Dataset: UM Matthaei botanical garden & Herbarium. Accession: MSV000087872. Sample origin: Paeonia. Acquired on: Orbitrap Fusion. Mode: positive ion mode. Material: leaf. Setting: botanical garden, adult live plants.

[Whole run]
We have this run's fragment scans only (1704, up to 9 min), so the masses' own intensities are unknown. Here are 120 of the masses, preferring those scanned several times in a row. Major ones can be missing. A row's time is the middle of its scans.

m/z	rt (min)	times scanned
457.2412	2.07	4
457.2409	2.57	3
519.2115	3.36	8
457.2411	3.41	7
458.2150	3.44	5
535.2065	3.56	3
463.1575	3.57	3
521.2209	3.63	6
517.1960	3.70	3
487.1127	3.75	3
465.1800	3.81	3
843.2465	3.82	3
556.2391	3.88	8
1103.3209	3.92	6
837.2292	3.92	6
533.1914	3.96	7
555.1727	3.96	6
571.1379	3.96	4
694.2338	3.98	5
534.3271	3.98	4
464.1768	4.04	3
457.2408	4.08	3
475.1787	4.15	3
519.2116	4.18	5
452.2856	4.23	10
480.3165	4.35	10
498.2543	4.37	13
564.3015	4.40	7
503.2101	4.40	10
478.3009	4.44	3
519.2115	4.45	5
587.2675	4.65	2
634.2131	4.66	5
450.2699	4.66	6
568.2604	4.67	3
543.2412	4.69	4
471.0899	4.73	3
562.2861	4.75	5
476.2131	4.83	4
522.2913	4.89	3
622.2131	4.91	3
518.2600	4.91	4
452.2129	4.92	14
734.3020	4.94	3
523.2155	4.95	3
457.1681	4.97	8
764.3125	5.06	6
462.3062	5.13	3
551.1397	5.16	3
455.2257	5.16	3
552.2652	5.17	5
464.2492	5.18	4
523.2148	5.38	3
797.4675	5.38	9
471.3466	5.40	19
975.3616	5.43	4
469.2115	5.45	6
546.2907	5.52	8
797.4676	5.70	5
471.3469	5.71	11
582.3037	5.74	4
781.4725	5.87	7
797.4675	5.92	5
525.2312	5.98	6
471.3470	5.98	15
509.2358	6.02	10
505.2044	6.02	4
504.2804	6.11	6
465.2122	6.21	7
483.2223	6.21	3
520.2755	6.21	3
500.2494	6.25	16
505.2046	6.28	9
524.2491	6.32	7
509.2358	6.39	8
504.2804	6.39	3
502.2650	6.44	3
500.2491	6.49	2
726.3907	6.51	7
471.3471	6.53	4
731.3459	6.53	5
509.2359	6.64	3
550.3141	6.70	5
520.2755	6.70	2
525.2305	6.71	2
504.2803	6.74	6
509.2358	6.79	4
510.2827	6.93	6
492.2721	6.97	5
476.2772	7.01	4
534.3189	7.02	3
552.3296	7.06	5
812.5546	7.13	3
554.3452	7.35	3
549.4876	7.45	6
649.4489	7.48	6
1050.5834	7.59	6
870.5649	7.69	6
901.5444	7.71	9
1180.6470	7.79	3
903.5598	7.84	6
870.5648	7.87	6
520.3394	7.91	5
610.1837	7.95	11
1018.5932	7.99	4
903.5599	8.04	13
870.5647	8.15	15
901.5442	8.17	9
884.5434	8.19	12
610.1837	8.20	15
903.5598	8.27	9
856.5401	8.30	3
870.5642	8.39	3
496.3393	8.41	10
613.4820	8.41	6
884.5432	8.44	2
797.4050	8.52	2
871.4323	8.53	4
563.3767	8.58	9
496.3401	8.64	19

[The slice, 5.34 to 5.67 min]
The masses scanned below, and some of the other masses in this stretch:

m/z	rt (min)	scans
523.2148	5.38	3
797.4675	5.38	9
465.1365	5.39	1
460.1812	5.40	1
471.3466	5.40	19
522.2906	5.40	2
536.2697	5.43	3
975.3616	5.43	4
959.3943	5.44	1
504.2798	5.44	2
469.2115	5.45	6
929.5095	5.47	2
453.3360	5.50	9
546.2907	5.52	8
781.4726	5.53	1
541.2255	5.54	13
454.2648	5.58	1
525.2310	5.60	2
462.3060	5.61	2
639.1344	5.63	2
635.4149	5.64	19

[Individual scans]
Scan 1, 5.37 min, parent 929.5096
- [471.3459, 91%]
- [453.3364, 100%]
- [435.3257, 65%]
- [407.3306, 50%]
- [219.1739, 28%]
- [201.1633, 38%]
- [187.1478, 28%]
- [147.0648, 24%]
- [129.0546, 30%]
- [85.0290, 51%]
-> Tentatively CC1OC(OC2C(OC(=O)C34CCC(C)(C)CC3C3=CCC5C6(C)CC(O)C(OC7OCC(O)C(O)C7O)C(C)(CO)C6CCC5(C)C3(C)CC4)OC(CO)C(O)C2O)C(O)C(O)C1O or a related isomer (C47H76O18, [M+H]+). Class: Prenol lipids.
Peaks:
85.0290: C4H5O2+
129.0546: C6H9O3+
147.0648: C6H11O4+
187.1478: C14H19+
201.1633: C15H21+
219.1739: C15H23O+
407.3306: C29H43O+
435.3257: C30H43O2+
453.3364: C30H45O3+
471.3459: C30H47O4+

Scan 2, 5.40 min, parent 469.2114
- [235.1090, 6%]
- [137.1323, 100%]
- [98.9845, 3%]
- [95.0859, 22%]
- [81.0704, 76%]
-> Low-mass fragments fit 137.1323 C10H17+, 95.0859 C7H11+, 81.0704 C6H9+. Formula candidates: C20H39O8P2+ 0.41; C25H35NaO5P+ 0.12.

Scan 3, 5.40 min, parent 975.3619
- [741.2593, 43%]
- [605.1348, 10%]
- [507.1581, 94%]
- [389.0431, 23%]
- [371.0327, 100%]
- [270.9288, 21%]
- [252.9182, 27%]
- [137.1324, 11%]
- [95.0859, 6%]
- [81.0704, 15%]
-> Low-mass fragments fit 137.1324 C10H17+, 95.0859 C7H11+, 81.0704 C6H9+.

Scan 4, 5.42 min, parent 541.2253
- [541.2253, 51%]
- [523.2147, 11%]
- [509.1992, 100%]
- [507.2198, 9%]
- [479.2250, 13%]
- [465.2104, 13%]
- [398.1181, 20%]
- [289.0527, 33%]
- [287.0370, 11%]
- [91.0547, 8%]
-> Ion C24H38NaO12+, likely [M+Na]+ of C24H38O12; structure open.
Peaks:
91.0547: C7H7+
287.0370: C9H12NaO9+
289.0527: C9H14NaO9+
398.1181: C16H23NaO10+•
465.2104: C22H34NaO9+
479.2250: C23H36NaO9+
509.1992: C23H34NaO11+
523.2147: C24H36NaO11+
541.2253: C24H38NaO12+ precursor

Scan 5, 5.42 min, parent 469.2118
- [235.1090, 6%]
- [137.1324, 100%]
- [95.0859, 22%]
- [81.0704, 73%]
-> Low-mass fragments fit 137.1324 C10H17+, 95.0859 C7H11+, 81.0704 C6H9+. Formula candidates: C20H39O8P2+ 0.13.

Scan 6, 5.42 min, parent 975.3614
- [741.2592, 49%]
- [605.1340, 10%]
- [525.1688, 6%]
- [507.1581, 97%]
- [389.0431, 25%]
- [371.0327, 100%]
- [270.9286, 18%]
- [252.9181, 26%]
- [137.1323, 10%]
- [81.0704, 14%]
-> Low-mass fragments fit 137.1323 C10H17+, 81.0704 C6H9+.

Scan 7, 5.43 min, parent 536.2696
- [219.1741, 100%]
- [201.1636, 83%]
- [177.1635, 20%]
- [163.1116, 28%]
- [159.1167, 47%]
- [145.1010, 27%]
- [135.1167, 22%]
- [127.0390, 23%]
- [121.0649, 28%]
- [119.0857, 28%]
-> Ion C24H42NO12+, likely [M+NH4]+ of C24H38O12; structure open.
Peaks:
119.0857: C9H11+
121.0649: C8H9O+
127.0390: C6H7O3+
135.1167: C10H15+
145.1010: C11H13+
159.1167: C12H15+
163.1116: C11H15O+
177.1635: C13H21+
201.1636: C15H21+
219.1741: C15H23O+

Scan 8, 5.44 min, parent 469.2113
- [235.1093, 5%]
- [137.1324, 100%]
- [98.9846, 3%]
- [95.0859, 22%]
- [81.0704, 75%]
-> Low-mass fragments fit 137.1324 C10H17+, 95.0859 C7H11+, 81.0704 C6H9+. Formula candidates: C20H39O8P2+ 0.47; C25H35NaO5P+ 0.17.

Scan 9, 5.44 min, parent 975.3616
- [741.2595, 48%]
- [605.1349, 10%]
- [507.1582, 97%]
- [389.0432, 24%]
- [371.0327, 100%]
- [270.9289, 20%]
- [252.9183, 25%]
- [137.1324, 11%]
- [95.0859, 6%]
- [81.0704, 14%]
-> Low-mass fragments fit 137.1324 C10H17+, 95.0859 C7H11+, 81.0704 C6H9+.

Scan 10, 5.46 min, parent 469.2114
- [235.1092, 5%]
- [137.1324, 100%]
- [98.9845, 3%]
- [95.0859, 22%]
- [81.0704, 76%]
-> Low-mass fragments fit 137.1324 C10H17+, 95.0859 C7H11+, 81.0704 C6H9+. Formula candidates: C20H39O8P2+ 0.37; C25H35NaO5P+ 0.11.

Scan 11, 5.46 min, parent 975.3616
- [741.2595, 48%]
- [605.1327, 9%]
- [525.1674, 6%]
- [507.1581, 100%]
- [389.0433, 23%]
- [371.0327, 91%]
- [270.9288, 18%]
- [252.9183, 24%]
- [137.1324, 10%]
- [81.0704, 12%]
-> Low-mass fragments fit 137.1324 C10H17+, 81.0704 C6H9+.

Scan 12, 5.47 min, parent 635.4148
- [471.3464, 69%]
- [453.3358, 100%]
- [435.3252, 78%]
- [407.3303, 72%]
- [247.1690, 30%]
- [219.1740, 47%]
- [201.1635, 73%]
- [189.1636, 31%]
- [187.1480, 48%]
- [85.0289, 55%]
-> Ion C36H59O9+, likely [M+H]+ of C36H58O9; structure open. Class: Prenol lipids.
Chance of each structure for C36H58O9 [M+H]+:
11% CC1OC(OC2C(O)CC3(C)C(CCC4(C)C3CC=C3C5CC(C)(C)CCC5(C(=O)O)CCC34C)C2(C)CO)C(O)C(O)C1O (in silico)
89% not listed
Peaks:
85.0289: C4H5O2+
187.1480: C14H19+
189.1636: C14H21+
201.1635: C15H21+
219.1740: C15H23O+
247.1690: C16H23O2+
407.3303: C29H43O+
453.3358: C30H45O3+
471.3464: C30H47O4+

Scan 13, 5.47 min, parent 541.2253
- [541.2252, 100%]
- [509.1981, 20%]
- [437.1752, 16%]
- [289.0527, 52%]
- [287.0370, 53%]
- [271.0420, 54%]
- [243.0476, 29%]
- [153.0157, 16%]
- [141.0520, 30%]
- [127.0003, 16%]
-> Ion C24H38NaO12+, likely [M+Na]+ of C24H38O12; structure open.
Peaks:
127.0003: C3H4NaO4+
141.0520: C5H10NaO3+
153.0157: C5H6NaO4+
243.0476: C8H12NaO7+
271.0420: C9H12NaO8+
287.0370: C9H12NaO9+
289.0527: C9H14NaO9+
541.2252: C24H38NaO12+ precursor

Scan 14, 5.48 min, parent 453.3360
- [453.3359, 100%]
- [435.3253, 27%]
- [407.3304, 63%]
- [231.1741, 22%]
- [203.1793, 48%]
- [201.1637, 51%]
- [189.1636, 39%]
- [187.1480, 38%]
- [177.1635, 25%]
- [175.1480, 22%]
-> The ion is C30H45O3+. Class: Prenol lipids.
Peaks:
175.1480: C13H19+
177.1635: C13H21+
187.1480: C14H19+
189.1636: C14H21+
201.1637: C15H21+
203.1793: C15H23+
231.1741: C16H23O+
407.3304: C29H43O+
435.3253: C30H43O2+
453.3359: C30H45O3+ precursor

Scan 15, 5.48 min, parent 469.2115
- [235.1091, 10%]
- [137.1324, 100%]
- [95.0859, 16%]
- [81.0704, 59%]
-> Best ion formula, uncertain: C29H29N2O4+. Another ion of the same compound would help confirm this.
Peaks:
81.0704: C6H9+
95.0859: C7H11+
137.1324: C10H17+

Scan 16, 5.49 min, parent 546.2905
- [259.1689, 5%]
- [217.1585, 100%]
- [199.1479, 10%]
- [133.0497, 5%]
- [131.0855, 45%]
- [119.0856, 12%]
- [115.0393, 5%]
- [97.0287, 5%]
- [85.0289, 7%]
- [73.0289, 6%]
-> Ion C26H44NO11+, likely [M+NH4]+ of C26H40O11; structure open.
Peaks:
73.0289: C3H5O2+
85.0289: C4H5O2+
97.0287: C5H5O2+
115.0393: C5H7O3+
119.0856: C9H11+
131.0855: C10H11+
133.0497: C5H9O4+
199.1479: C15H19+
217.1585: C15H21O+
259.1689: C17H23O2+

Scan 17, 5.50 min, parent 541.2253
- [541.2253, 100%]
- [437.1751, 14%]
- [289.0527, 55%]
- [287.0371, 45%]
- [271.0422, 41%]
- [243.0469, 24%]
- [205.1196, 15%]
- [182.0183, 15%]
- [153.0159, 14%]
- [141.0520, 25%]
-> Ion C24H38NaO12+, likely [M+Na]+ of C24H38O12; structure open.
Peaks:
141.0520: C5H10NaO3+
153.0159: C5H6NaO4+
205.1196: C11H18NaO2+
243.0469: C8H12NaO7+
271.0422: C9H12NaO8+
287.0371: C9H12NaO9+
289.0527: C9H14NaO9+
541.2253: C24H38NaO12+ precursor

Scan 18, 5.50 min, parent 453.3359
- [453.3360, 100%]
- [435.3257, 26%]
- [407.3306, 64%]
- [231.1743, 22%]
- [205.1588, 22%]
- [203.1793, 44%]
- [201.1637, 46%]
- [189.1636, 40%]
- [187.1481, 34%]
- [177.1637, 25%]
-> The ion is C30H45O3+. Class: Prenol lipids.
Peaks:
177.1637: C13H21+
187.1481: C14H19+
189.1636: C14H21+
201.1637: C15H21+
203.1793: C15H23+
205.1588: C14H21O+
231.1743: C16H23O+
407.3306: C29H43O+
435.3257: C30H43O2+
453.3360: C30H45O3+ precursor

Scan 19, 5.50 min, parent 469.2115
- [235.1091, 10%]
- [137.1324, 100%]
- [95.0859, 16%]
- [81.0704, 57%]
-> Low-mass fragments fit 137.1324 C10H17+, 95.0859 C7H11+, 81.0704 C6H9+. Formula candidates: C20H39O8P2+ 0.30; C25H35NaO5P+ 0.10.

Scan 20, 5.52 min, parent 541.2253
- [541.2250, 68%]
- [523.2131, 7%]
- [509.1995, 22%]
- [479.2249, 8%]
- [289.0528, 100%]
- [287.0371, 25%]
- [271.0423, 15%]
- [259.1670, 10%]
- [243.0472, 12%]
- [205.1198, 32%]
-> Ion C24H38NaO12+, likely [M+Na]+ of C24H38O12; structure open.
Peaks:
205.1198: C11H18NaO2+
243.0472: C8H12NaO7+
259.1670: C15H24NaO2+
271.0423: C9H12NaO8+
287.0371: C9H12NaO9+
289.0528: C9H14NaO9+
479.2249: C23H36NaO9+
509.1995: C23H34NaO11+
541.2250: C24H38NaO12+ precursor

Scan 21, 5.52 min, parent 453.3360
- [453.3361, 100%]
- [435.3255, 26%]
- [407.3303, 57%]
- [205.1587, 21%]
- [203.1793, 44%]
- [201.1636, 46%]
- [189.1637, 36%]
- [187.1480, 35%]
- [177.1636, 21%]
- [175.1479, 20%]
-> The ion is C30H45O3+. Class: Prenol lipids.
Peaks:
175.1479: C13H19+
177.1636: C13H21+
187.1480: C14H19+
189.1637: C14H21+
201.1636: C15H21+
203.1793: C15H23+
205.1587: C14H21O+
407.3303: C29H43O+
435.3255: C30H43O2+
453.3361: C30H45O3+ precursor

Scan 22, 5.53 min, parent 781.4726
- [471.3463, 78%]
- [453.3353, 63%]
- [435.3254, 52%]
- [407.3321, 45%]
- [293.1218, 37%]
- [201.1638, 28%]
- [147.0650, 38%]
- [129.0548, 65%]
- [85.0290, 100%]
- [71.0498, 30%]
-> Ion C42H69O13+, likely [M+H]+ of C42H68O13; structure open.
Peaks:
71.0498: C4H7O+
85.0290: C4H5O2+
129.0548: C6H9O3+
147.0650: C6H11O4+
201.1638: C15H21+
407.3321: C29H43O+
435.3254: C30H43O2+
471.3463: C30H47O4+

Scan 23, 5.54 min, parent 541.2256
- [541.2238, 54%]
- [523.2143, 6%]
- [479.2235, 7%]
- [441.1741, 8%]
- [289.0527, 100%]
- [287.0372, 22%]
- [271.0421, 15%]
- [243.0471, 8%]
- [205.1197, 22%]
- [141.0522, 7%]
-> Ion C24H38NaO12+, likely [M+Na]+ of C24H38O12; structure open.
Peaks:
141.0522: C5H10NaO3+
205.1197: C11H18NaO2+
243.0471: C8H12NaO7+
271.0421: C9H12NaO8+
287.0372: C9H12NaO9+
289.0527: C9H14NaO9+
441.1741: C19H30NaO10+
523.2143: C24H36NaO11+
541.2238: C24H38NaO12+ precursor

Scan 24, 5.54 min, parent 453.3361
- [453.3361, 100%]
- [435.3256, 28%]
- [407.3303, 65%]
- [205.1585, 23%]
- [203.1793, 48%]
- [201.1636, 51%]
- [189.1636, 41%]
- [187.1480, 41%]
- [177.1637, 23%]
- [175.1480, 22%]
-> The ion is C30H45O3+. Class: Prenol lipids.
Peaks:
175.1480: C13H19+
177.1637: C13H21+
187.1480: C14H19+
189.1636: C14H21+
201.1636: C15H21+
203.1793: C15H23+
205.1585: C14H21O+
407.3303: C29H43O+
435.3256: C30H43O2+
453.3361: C30H45O3+ precursor

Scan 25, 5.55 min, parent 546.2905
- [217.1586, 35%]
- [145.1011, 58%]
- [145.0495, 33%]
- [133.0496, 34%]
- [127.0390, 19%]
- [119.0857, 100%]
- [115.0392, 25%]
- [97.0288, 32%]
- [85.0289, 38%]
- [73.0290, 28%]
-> Ion C26H44NO11+, likely [M+NH4]+ of C26H40O11; structure open.
Peaks:
73.0290: C3H5O2+
85.0289: C4H5O2+
97.0288: C5H5O2+
115.0392: C5H7O3+
119.0857: C9H11+
127.0390: C6H7O3+
133.0496: C5H9O4+
145.0495: C6H9O4+
145.1011: C11H13+
217.1586: C15H21O+

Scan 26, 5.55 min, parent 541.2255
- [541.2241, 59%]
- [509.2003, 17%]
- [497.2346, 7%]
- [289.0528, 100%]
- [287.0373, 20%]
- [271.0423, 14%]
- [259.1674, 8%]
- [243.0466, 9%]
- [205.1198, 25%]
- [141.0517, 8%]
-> Ion C24H38NaO12+, likely [M+Na]+ of C24H38O12; structure open.
Peaks:
141.0517: C5H10NaO3+
205.1198: C11H18NaO2+
259.1674: C15H24NaO2+
271.0423: C9H12NaO8+
287.0373: C9H12NaO9+
289.0528: C9H14NaO9+
509.2003: C23H34NaO11+
541.2241: C24H38NaO12+ precursor

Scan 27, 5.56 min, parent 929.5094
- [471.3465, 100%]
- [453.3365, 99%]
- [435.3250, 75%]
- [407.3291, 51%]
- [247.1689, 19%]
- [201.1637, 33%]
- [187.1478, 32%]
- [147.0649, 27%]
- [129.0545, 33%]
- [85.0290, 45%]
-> Tentatively CC1OC(OC2C(OC(=O)C34CCC(C)(C)CC3C3=CCC5C6(C)CC(O)C(OC7OCC(O)C(O)C7O)C(C)(CO)C6CCC5(C)C3(C)CC4)OC(CO)C(O)C2O)C(O)C(O)C1O or a related isomer (C47H76O18, [M+H]+). Class: Prenol lipids.
Peaks:
85.0290: C4H5O2+
129.0545: C6H9O3+
147.0649: C6H11O4+
187.1478: C14H19+
201.1637: C15H21+
247.1689: C16H23O2+
435.3250: C30H43O2+
453.3365: C30H45O3+
471.3465: C30H47O4+

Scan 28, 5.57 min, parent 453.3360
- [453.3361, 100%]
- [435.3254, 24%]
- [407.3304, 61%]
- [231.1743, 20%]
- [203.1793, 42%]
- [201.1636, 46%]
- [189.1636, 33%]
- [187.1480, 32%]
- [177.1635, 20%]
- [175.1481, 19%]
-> The ion is C30H45O3+. Class: Prenol lipids.
Peaks:
175.1481: C13H19+
177.1635: C13H21+
187.1480: C14H19+
189.1636: C14H21+
201.1636: C15H21+
203.1793: C15H23+
231.1743: C16H23O+
407.3304: C29H43O+
435.3254: C30H43O2+
453.3361: C30H45O3+ precursor

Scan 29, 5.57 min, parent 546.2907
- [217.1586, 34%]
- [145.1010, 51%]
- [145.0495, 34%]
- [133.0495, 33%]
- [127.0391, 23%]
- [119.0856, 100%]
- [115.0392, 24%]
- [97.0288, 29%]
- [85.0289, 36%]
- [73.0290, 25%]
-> Ion C26H44NO11+, likely [M+NH4]+ of C26H40O11; structure open.
Peaks:
73.0290: C3H5O2+
85.0289: C4H5O2+
97.0288: C5H5O2+
115.0392: C5H7O3+
119.0856: C9H11+
127.0391: C6H7O3+
133.0495: C5H9O4+
145.0495: C6H9O4+
145.1010: C11H13+
217.1586: C15H21O+

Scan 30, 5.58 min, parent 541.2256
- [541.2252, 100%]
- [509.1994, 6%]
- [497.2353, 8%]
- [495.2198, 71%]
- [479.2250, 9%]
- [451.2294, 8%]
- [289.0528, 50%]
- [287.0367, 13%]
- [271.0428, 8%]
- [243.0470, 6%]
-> Ion C24H38NaO12+, likely [M+Na]+ of C24H38O12; structure open.
Peaks:
243.0470: C8H12NaO7+
271.0428: C9H12NaO8+
287.0367: C9H12NaO9+
289.0528: C9H14NaO9+
451.2294: C22H36NaO8+
479.2250: C23H36NaO9+
495.2198: C23H36NaO10+
497.2353: C23H38NaO10+
509.1994: C23H34NaO11+
541.2252: C24H38NaO12+ precursor

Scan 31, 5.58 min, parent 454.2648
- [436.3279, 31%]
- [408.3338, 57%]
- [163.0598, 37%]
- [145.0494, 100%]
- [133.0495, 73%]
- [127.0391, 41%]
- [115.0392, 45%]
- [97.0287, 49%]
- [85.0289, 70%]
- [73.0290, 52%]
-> Ion C20H40NO10+, likely [M+NH4]+ of C20H36O10; structure open. Class: Fatty Acyls.
Peaks:
73.0290: C3H5O2+
85.0289: C4H5O2+
97.0287: C5H5O2+
115.0392: C5H7O3+
127.0391: C6H7O3+
133.0495: C5H9O4+
145.0494: C6H9O4+
163.0598: C6H11O5+

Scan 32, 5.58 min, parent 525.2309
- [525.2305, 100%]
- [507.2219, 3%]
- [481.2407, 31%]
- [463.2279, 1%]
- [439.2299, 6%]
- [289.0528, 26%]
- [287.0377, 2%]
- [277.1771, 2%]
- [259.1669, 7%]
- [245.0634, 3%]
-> Ion C24H38NaO11+, likely [M+Na]+ of C24H38O11; structure open.
Peaks:
245.0634: C8H14NaO7+
259.1669: C15H24NaO2+
277.1771: C15H26NaO3+
287.0377: C9H12NaO9+
289.0528: C9H14NaO9+
439.2299: C21H36NaO8+
481.2407: C23H38NaO9+
507.2219: C24H36NaO10+
525.2305: C24H38NaO11+ precursor

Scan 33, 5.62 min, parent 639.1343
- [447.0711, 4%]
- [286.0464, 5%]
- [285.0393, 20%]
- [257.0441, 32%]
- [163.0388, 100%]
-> Best ion formula, uncertain: C31H27O15+.
Peaks:
163.0388: C9H7O3+
257.0441: C14H9O5+
285.0393: C15H9O6+

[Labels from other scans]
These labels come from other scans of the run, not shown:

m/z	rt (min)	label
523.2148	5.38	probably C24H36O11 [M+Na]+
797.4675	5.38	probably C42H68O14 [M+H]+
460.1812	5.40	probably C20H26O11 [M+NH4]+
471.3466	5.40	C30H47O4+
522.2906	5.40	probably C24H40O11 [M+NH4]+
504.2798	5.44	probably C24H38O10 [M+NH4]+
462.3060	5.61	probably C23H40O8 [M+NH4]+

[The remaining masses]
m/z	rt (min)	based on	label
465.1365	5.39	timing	probably [M+Na]+ of the molecule that gives 460.1812 (C20H26O11)
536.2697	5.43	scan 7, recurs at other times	probably C24H38O12 [M+NH4]+ (perhaps background, or a peak's tail)
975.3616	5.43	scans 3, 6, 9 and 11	not assigned
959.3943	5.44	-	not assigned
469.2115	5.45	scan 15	tentatively C29H29N2O4+
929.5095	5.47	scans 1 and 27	tentatively CC1OC(OC2C(OC(=O)C34CCC(C)(C)CC3C3=CCC5C6(C)CC(O)C(OC7OCC(O)C(O)C7O)C(C)(CO)C6CCC5(C)C3(C)CC4)OC(CO)C(O)C2O)C(O)C(O)C1O or an isomer, C47H76O18 [M+H]+
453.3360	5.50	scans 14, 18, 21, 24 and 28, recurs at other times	C30H45O3+ (perhaps background, or a peak's tail)
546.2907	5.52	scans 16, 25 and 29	probably C26H40O11 [M+NH4]+
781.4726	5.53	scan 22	probably C42H68O13 [M+H]+
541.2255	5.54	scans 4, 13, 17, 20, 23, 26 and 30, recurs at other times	probably C24H38O12 [M+Na]+ (perhaps background, or a peak's tail)
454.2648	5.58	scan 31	probably C20H36O10 [M+NH4]+
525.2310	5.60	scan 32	probably C24H38O11 [M+Na]+
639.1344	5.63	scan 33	tentatively C31H27O15+
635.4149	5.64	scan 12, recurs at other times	probably C36H58O9 [M+H]+ (perhaps background, or a peak's tail)

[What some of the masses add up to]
- At 5.40 min, 2 masses probably come from one molecule, C20H26O11: 460.1812 [M+NH4]+ and 465.1365 [M+Na]+.